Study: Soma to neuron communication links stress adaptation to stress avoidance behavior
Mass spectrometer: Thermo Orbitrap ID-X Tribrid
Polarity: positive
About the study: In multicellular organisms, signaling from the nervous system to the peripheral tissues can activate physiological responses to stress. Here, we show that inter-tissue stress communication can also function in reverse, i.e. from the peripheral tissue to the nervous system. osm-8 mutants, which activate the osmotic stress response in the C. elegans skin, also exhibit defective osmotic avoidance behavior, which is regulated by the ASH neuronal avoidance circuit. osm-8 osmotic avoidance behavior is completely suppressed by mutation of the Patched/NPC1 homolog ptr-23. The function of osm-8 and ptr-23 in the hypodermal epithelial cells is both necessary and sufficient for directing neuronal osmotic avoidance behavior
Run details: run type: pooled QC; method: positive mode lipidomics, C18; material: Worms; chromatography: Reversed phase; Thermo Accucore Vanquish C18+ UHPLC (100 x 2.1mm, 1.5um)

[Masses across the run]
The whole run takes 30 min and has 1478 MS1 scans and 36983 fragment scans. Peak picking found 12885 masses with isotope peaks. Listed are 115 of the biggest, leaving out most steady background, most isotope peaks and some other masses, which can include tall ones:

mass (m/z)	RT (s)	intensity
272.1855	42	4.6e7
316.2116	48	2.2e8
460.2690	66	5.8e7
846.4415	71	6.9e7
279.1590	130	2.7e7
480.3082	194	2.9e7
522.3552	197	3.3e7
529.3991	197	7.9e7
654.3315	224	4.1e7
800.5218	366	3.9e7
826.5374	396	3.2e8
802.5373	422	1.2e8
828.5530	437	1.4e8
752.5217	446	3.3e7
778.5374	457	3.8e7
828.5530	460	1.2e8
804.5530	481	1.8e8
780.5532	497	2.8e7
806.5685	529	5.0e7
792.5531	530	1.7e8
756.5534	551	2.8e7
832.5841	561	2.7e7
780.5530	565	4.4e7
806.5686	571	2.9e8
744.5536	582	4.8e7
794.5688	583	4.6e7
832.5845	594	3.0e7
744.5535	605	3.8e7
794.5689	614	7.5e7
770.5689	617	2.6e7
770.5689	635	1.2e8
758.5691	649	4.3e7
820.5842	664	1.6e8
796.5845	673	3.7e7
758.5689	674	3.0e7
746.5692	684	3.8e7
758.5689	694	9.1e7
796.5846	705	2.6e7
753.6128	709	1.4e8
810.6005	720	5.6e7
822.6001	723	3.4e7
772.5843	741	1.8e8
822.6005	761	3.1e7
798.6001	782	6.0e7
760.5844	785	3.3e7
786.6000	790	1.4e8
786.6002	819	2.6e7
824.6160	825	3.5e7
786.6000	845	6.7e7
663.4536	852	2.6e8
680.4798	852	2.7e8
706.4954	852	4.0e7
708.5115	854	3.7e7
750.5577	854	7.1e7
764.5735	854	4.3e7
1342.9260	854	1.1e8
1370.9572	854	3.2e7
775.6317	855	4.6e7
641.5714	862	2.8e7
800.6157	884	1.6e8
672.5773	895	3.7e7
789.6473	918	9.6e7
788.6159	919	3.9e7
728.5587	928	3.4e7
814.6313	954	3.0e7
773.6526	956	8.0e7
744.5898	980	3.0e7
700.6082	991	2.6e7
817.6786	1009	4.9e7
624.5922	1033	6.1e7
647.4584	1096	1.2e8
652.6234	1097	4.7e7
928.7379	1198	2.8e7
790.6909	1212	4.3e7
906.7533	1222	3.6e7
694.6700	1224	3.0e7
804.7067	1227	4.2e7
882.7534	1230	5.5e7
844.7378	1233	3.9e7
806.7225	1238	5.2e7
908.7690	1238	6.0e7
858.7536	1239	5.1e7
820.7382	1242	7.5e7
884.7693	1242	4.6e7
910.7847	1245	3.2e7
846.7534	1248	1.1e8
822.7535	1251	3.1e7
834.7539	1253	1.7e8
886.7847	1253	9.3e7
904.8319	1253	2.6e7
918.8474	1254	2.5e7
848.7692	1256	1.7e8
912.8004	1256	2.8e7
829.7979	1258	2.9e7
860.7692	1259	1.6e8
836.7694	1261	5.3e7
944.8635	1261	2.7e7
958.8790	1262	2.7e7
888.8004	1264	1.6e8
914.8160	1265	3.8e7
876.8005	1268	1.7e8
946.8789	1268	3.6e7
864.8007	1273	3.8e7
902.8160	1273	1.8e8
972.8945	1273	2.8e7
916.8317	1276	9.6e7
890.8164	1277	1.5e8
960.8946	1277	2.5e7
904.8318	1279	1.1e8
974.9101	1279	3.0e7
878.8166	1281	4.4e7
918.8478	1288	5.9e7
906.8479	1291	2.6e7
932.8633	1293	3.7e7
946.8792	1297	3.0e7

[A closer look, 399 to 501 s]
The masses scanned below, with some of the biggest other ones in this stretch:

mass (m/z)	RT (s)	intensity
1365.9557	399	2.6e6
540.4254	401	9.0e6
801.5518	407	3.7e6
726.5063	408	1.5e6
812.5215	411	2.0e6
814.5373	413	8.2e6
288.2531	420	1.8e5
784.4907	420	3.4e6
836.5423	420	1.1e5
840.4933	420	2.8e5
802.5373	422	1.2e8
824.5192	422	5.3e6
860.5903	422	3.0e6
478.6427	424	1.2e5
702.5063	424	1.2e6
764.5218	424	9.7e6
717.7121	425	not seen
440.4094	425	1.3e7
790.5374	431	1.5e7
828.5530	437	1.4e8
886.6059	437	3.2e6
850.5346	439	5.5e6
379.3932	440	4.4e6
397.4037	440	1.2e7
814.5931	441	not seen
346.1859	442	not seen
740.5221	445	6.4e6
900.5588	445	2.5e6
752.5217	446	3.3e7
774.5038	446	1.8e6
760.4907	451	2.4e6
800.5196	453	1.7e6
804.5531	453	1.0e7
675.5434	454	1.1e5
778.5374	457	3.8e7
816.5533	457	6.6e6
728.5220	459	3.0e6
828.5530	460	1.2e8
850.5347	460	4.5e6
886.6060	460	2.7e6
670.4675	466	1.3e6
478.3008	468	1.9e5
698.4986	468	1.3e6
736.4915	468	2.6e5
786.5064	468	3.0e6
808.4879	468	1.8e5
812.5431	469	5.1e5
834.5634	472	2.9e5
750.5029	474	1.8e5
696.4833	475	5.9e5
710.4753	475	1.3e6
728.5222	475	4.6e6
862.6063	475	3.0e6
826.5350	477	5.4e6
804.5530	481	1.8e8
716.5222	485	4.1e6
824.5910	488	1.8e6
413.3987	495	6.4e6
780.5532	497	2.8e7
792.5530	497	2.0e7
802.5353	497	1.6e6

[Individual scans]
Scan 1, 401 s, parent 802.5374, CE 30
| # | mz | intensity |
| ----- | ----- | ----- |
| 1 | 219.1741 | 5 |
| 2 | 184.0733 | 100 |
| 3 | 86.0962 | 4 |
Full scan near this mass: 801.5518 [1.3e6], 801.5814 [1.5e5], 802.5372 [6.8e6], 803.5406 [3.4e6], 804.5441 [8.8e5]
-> Lipid: PC 38:8 (C46H76NO8P, [M+H]+). Sum composition; the individual chains are not resolved.
Assigned peaks:
- 184.0733 C5H15NO4P+
- 219.1741 C15H23O+

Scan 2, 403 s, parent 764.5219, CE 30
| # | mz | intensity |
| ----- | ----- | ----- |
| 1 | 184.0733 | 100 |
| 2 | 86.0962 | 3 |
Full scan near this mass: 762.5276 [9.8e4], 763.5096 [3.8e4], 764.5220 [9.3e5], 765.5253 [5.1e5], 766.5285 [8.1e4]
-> Ion formula probably C43H75NO8P+.
Assigned peaks:
- 184.0733 C5H15NO4P+

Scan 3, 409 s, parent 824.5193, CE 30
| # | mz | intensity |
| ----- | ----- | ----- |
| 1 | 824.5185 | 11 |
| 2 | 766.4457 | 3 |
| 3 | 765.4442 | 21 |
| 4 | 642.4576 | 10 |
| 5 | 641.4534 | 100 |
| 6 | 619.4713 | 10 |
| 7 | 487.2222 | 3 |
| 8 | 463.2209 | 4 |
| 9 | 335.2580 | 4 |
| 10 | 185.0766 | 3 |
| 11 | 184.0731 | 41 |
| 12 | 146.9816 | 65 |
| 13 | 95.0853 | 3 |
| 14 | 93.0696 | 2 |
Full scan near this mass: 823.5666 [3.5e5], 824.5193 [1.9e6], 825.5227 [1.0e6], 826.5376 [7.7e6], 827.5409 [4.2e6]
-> Appears at about the same time as scan 1, and together they fit one molecule, C46H76NO8P, as [M+H]+ there and [M+Na]+ here. So this ion is probably C46H76NNaO8P+.
Assigned peaks:
- 146.9816 C2H5NaO4P+
- 335.2580 C21H35O3+
- 619.4713 C41H63O4+
- 765.4442 C43H67NaO8P+ (loss of C3H9N)
- 824.5185 C46H76NNaO8P+ precursor

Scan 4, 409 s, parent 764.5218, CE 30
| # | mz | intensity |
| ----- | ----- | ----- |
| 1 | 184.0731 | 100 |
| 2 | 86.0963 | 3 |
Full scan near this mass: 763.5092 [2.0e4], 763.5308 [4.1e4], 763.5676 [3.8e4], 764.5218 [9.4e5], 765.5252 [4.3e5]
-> Composition C43H75NO8P+; not identified further. (p = 0.99). Class: Glycerophospholipids.
Assigned peaks:
- 184.0731 C5H15NO4P+

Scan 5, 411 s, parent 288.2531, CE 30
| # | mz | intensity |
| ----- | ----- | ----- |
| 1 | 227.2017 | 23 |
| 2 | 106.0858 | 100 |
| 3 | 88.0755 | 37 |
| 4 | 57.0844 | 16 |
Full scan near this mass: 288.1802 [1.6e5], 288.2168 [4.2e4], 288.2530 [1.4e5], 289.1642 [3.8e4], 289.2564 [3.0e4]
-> [M+H]+ of C16H33NO3: Lauryl diethanolamide, CCCCCCCCCCCC(=O)N(CCO)CCO, or an isomer much like it. (p = 0.99). Class: Fatty Acyls.
Ranked candidates for C16H33NO3 [M+H]+:
- Lauryl diethanolamide, CCCCCCCCCCCC(=O)N(CCO)CCO 16%
- something else 84%
Assigned peaks:
- 88.0755 C4H10NO+
- 106.0858 C4H12NO2+

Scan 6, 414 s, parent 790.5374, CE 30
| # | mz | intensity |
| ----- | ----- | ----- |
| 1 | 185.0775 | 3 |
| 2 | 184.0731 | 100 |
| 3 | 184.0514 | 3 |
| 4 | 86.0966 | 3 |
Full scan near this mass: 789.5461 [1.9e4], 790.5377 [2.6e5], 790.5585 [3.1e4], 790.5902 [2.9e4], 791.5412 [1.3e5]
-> Composition C45H77NO8P+; not identified further. (p = 1.00). Class: Glycerophospholipids.
Assigned peaks:
- 184.0731 C5H15NO4P+

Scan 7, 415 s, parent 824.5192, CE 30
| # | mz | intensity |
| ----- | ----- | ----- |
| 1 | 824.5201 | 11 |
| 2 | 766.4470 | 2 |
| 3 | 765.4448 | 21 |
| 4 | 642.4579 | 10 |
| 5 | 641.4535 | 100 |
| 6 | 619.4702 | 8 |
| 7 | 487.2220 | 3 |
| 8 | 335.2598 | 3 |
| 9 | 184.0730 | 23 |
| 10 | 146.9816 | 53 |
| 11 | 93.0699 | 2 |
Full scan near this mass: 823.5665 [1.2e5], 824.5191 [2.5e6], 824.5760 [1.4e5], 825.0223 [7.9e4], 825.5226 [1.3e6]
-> This mass peaks at the same time as that of scan 1, and the two masses fit one molecule, C46H76NO8P, as [M+H]+ there and [M+Na]+ here. The ion is then C46H76NNaO8P+.
Assigned peaks:
- 146.9816 C2H5NaO4P+
- 765.4448 C43H67NaO8P+ (loss of C3H9N)
- 824.5201 C46H76NNaO8P+ precursor

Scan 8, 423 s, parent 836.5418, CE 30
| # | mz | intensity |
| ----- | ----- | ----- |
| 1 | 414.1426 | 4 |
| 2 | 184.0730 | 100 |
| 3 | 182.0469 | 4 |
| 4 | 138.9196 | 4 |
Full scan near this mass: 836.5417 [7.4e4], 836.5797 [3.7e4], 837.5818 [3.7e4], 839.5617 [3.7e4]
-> A weak lead: PS 40:6, C46H78NO10P, [M+H]+. This scan alone may not settle the call. (p = 0.69).
Assigned peaks:
- 184.0730 C5H15NO4P+

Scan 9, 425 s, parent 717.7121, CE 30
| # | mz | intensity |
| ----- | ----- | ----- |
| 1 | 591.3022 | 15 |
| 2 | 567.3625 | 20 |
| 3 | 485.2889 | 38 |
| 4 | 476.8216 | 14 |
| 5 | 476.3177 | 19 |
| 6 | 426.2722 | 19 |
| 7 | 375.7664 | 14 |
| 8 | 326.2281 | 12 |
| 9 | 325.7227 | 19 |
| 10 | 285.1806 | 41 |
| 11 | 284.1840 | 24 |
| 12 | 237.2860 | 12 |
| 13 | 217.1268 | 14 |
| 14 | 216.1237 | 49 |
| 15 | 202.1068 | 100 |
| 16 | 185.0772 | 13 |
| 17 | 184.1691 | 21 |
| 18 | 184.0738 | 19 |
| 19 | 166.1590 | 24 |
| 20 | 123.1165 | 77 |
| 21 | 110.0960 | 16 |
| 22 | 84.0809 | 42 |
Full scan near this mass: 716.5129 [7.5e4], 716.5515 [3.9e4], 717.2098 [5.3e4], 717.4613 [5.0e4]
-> Low-mass fragments fit 166.1590 C11H20N+, 123.1165 C9H15+, 110.0960 C7H12N+, 84.0809 C5H10N+. Commonly read as 84.0809 (lysine or pipecolate immonium), though other structures fit. Formula: undetermined. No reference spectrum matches.

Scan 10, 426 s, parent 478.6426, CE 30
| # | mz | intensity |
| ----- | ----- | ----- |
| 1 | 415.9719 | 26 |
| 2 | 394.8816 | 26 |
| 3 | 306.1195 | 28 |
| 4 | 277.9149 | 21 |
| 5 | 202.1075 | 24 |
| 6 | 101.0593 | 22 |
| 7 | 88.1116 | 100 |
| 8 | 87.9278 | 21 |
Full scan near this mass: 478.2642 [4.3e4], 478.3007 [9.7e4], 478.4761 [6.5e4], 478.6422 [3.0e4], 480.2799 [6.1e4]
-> Low-mass fragments fit 101.0593 C5H9O2+, 88.1116 C5H14N+. Formula: undetermined. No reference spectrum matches. The spectrum may be mixed.

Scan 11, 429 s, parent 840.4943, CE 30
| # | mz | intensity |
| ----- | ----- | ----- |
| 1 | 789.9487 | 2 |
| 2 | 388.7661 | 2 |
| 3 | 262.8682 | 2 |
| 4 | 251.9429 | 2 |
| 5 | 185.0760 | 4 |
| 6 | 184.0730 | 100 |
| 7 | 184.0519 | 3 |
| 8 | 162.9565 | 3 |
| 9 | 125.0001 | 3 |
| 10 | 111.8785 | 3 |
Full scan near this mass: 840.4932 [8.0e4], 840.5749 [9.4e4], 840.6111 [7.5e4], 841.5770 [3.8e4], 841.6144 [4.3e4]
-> This mass peaks at the same time as that of scan 1, and the two masses fit one molecule, C46H76NO8P, as [M+H]+ there and [M+K]+ here. So this ion is probably C46H76KNO8P+.

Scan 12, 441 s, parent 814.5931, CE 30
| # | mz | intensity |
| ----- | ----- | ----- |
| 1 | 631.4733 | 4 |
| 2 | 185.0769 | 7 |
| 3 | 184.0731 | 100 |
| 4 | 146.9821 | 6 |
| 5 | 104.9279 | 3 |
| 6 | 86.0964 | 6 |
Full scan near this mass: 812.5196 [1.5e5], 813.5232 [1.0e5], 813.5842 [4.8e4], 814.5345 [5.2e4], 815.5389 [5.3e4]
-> Ion formula probably C45H85NO9P+. (p = 0.86). Class: Glycerophospholipids. This scan alone may not settle the call.
Assigned peaks:
- 86.0964 C5H12N+
- 184.0731 C5H15NO4P+

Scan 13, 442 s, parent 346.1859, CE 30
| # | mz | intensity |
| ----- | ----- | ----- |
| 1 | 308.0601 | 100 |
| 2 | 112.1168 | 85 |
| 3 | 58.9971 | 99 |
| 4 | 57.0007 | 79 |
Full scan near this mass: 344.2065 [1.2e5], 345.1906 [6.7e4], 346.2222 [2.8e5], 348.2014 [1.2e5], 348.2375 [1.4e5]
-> Ion formula probably C16H28NO7+. This ion alone may not settle the call. Much of the strong signal is not assigned to this ion.

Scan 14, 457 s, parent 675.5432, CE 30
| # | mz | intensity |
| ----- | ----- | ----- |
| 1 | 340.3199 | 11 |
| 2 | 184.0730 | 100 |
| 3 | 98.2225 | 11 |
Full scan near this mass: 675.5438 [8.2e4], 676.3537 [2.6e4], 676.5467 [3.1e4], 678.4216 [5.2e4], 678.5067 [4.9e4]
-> A weak lead: SM 32:1;O2, C37H75N2O6P, [M+H]+. This scan alone may not settle the call. (p = 0.67).
Assigned peaks:
- 184.0730 C5H15NO4P+
- 340.3199 C21H42NO2+

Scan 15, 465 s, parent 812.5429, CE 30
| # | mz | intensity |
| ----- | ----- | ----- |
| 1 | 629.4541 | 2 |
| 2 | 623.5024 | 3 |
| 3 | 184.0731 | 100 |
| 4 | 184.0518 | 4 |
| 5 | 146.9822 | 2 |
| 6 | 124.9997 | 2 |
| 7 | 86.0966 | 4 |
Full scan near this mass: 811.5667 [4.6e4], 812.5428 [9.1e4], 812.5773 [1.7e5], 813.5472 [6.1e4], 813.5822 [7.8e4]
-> Composition C44H79NO10P+; not identified further. (p = 0.97). Class: Glycerophospholipids.
Assigned peaks:
- 86.0966 C5H12N+
- 184.0731 C5H15NO4P+

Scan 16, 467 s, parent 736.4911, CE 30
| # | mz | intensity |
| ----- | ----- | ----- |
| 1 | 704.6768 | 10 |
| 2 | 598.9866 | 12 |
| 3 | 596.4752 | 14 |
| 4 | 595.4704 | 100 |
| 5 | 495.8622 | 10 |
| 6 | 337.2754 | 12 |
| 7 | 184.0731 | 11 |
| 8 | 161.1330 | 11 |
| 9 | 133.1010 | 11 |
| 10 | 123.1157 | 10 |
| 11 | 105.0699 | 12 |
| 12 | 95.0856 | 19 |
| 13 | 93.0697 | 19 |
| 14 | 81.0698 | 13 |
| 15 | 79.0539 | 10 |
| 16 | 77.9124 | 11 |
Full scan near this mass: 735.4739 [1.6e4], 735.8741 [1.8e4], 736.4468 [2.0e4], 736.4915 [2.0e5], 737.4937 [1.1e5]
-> Composition C41H71NO8P+; not identified further. (p = 1.00). Class: Glycerophospholipids.
Assigned peaks:
- 79.0539 C6H7+
- 81.0698 C6H9+
- 93.0697 C7H9+
- 95.0856 C7H11+
- 105.0699 C8H9+
- 123.1157 C9H15+
- 133.1010 C10H13+
- 161.1330 C12H17+
- 184.0731 C5H15NO4P+
- 337.2754 C24H35N+•
- 595.4704 C39H63O4+

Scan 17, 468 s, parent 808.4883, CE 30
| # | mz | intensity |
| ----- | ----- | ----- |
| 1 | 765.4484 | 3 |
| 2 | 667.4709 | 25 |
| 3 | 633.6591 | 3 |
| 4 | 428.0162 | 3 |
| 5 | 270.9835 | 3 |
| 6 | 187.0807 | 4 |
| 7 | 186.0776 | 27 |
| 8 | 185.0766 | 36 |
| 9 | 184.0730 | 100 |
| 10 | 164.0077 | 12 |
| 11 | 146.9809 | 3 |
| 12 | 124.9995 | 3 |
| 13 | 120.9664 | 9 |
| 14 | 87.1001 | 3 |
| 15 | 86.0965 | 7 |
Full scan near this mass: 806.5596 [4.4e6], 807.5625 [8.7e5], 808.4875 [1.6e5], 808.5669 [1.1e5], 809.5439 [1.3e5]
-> Composition C45H72NNaO8P+; not identified further. (p = 0.98). Class: Glycerophospholipids. This ion alone may not settle the call.
Assigned peaks:
- 86.0965 C5H12N+
- 164.0077 C2H8NNaO4P+
- 667.4709 C41H66NO4P+•

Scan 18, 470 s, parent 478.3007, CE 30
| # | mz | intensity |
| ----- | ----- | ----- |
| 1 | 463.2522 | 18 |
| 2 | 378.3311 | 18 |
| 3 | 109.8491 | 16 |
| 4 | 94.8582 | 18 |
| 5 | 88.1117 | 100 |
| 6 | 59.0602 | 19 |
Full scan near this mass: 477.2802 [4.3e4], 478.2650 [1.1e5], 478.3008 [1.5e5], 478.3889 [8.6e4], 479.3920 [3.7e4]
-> Low-mass fragments fit 88.1117 C5H14N+, 59.0602 C2H7N2+. Formula: undetermined. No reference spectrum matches. The spectrum may be mixed.

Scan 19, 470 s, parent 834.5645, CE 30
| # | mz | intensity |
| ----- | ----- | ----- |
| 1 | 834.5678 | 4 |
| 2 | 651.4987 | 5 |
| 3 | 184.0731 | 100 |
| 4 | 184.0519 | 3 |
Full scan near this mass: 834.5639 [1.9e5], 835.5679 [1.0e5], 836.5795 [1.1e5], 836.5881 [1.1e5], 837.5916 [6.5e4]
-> Ion formula probably C45H82NNaO9P+. (p = 0.87). Class: Glycerophospholipids. This ion alone may not settle the call.
Assigned peaks:
- 651.4987 C42H67O5+
- 834.5678 C45H82NNaO9P+ precursor

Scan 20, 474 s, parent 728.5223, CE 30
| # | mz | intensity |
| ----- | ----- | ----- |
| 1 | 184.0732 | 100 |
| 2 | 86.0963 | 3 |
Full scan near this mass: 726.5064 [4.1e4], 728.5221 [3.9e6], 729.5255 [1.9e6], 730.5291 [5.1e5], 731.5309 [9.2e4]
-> [M+H]+ of PC 32:3, C40H74NO8P. (p = 0.97).
Assigned peaks:
- 184.0732 C5H15NO4P+

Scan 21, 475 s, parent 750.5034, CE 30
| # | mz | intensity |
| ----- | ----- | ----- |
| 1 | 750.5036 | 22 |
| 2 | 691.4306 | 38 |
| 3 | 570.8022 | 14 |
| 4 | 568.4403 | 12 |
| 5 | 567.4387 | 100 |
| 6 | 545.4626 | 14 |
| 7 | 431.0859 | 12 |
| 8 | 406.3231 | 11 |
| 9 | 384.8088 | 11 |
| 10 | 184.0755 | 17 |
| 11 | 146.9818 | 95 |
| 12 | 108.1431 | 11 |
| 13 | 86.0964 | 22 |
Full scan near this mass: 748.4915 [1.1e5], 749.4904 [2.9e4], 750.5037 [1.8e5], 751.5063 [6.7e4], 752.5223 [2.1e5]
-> Comes out with scan 20, and the two masses fit one molecule, C40H74NO8P, as [M+H]+ there and [M+Na]+ here. The ion is then C40H74NNaO8P+.
Assigned peaks:
- 86.0964 C5H12N+
- 146.9818 C2H5NaO4P+
- 184.0755 C12H10NO+
- 691.4306 C37H65NaO8P+ (loss of C3H9N)
- 750.5036 C40H74NNaO8P+ precursor

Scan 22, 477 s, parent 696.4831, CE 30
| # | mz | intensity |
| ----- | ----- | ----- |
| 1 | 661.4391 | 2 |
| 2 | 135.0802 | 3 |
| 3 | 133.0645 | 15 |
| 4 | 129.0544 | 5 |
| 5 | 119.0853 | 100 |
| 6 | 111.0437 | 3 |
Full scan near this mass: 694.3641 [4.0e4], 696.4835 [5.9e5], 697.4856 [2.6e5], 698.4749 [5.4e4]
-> The ion is best explained as C42H66NO7+.
Assigned peaks:
- 119.0853 C9H11+
- 129.0544 C6H9O3+
- 133.0645 C9H9O+

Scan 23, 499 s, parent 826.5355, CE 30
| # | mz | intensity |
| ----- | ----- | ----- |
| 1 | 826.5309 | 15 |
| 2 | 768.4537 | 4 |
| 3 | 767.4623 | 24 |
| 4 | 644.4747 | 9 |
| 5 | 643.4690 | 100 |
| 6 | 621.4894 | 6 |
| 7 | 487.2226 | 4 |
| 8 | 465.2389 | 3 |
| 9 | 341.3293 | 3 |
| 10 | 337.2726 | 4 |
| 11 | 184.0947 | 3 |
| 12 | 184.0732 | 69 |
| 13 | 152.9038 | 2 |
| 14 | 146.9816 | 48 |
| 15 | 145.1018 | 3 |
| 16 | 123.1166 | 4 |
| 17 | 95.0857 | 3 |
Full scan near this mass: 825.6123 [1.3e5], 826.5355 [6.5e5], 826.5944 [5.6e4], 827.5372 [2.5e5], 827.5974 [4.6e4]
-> Likely formula C46H78NO8P ([M+Na]+, ion C46H78NNaO8P+). (p = 0.99). Class: Glycerophospholipids.
Assigned peaks:
- 123.1166 C9H15+
- 146.9816 C2H5NaO4P+
- 487.2226 C27H36O6P+
- 767.4623 C43H69NaO8P+ (loss of C3H9N)
- 768.4537 C42H68NNaO8P+ (loss of C4H10)
- 826.5309 C46H78NNaO8P+ precursor

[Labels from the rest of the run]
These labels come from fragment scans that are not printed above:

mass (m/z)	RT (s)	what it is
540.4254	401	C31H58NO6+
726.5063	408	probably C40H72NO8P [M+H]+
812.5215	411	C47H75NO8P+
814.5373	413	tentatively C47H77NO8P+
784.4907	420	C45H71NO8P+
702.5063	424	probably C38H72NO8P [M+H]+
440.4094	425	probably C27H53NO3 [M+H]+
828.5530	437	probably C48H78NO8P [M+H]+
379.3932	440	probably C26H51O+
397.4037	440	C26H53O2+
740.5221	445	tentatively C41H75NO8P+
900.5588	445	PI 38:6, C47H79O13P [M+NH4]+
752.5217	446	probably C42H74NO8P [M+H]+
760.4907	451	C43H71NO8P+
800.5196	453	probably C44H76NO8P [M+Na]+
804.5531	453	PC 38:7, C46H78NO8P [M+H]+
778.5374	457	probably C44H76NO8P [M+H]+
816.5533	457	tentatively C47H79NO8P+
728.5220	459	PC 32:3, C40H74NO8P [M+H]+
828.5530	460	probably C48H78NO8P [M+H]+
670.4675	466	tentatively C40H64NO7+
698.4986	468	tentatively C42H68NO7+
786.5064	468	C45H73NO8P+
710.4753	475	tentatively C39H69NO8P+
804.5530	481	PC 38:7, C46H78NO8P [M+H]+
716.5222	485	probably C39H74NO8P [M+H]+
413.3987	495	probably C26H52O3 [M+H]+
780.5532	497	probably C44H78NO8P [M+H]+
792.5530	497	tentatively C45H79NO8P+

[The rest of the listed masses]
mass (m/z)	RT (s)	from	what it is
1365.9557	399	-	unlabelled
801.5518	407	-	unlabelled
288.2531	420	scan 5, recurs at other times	Lauryl diethanolamide or an isomer, C16H33NO3 [M+H]+, usually a lab contaminant (perhaps background, or a peak's tail)
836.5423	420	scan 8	tentatively PS 40:6, C46H78NO10P [M+H]+
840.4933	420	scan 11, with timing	probably [M+K]+ of the molecule that gives 802.5373 (PC 38:8)
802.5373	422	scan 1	PC 38:8, C46H76NO8P [M+H]+
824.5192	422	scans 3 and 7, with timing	probably [M+Na]+ of the molecule that gives 802.5373 (PC 38:8)
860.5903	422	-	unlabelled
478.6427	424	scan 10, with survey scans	probably an isotope peak of 478.3006
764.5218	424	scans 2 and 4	tentatively C43H75NO8P+
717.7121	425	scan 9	unlabelled
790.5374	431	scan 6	C45H77NO8P+
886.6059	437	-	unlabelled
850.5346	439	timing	probably [M+Na]+ of the molecule that gives 828.5530 (C48H78NO8P)
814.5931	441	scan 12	tentatively C45H85NO9P+ (not in the survey scan, so doubtful)
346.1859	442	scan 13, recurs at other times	tentatively C16H28NO7+ (the spectrum may be mixed) (not in the survey scan, so doubtful) (perhaps background, or a peak's tail)
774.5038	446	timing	probably [M+Na]+ of the molecule that gives 752.5217 (C42H74NO8P)
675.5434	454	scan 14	tentatively SM 32:1;O2, C37H75N2O6P [M+H]+
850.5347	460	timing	probably [M+Na]+ of the molecule that gives 828.5530 (C48H78NO8P)
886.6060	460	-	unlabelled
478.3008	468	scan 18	unlabelled
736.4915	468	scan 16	C41H71NO8P+
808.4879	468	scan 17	probably C45H72NNaO8P+
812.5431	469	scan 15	C44H79NO10P+
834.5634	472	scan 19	tentatively C45H82NNaO9P+
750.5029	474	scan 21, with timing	probably [M+Na]+ of the molecule that gives 728.5222 (PC 32:3)
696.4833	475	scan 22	C42H66NO7+
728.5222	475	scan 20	PC 32:3, C40H74NO8P [M+H]+
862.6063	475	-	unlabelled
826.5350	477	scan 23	probably C46H78NO8P [M+Na]+
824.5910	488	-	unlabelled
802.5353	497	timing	probably [M+Na]+ of the molecule that gives 780.5532 (C44H78NO8P)

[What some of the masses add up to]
- At 422 s, 3 masses probably come from one molecule, PC 38:8 (C46H76NO8P): 802.5373 [M+H]+, 824.5192 [M+Na]+ and 840.4933 [M+K]+.
- At 437 s, 2 masses probably come from one molecule, C48H78NO8P: 828.5530 [M+H]+ and 850.5346 [M+Na]+.
- At 446 s, 2 masses probably come from one molecule, C42H74NO8P: 752.5217 [M+H]+ and 774.5038 [M+Na]+.
- At 460 s, 2 masses probably come from one molecule, C48H78NO8P: 828.5530 [M+H]+ and 850.5347 [M+Na]+.
- At 475 s, 2 masses probably come from one molecule, PC 32:3 (C40H74NO8P): 728.5222 [M+H]+ and 750.5029 [M+Na]+.
- At 497 s, 2 masses probably come from one molecule, C44H78NO8P: 780.5532 [M+H]+ and 802.5353 [M+Na]+.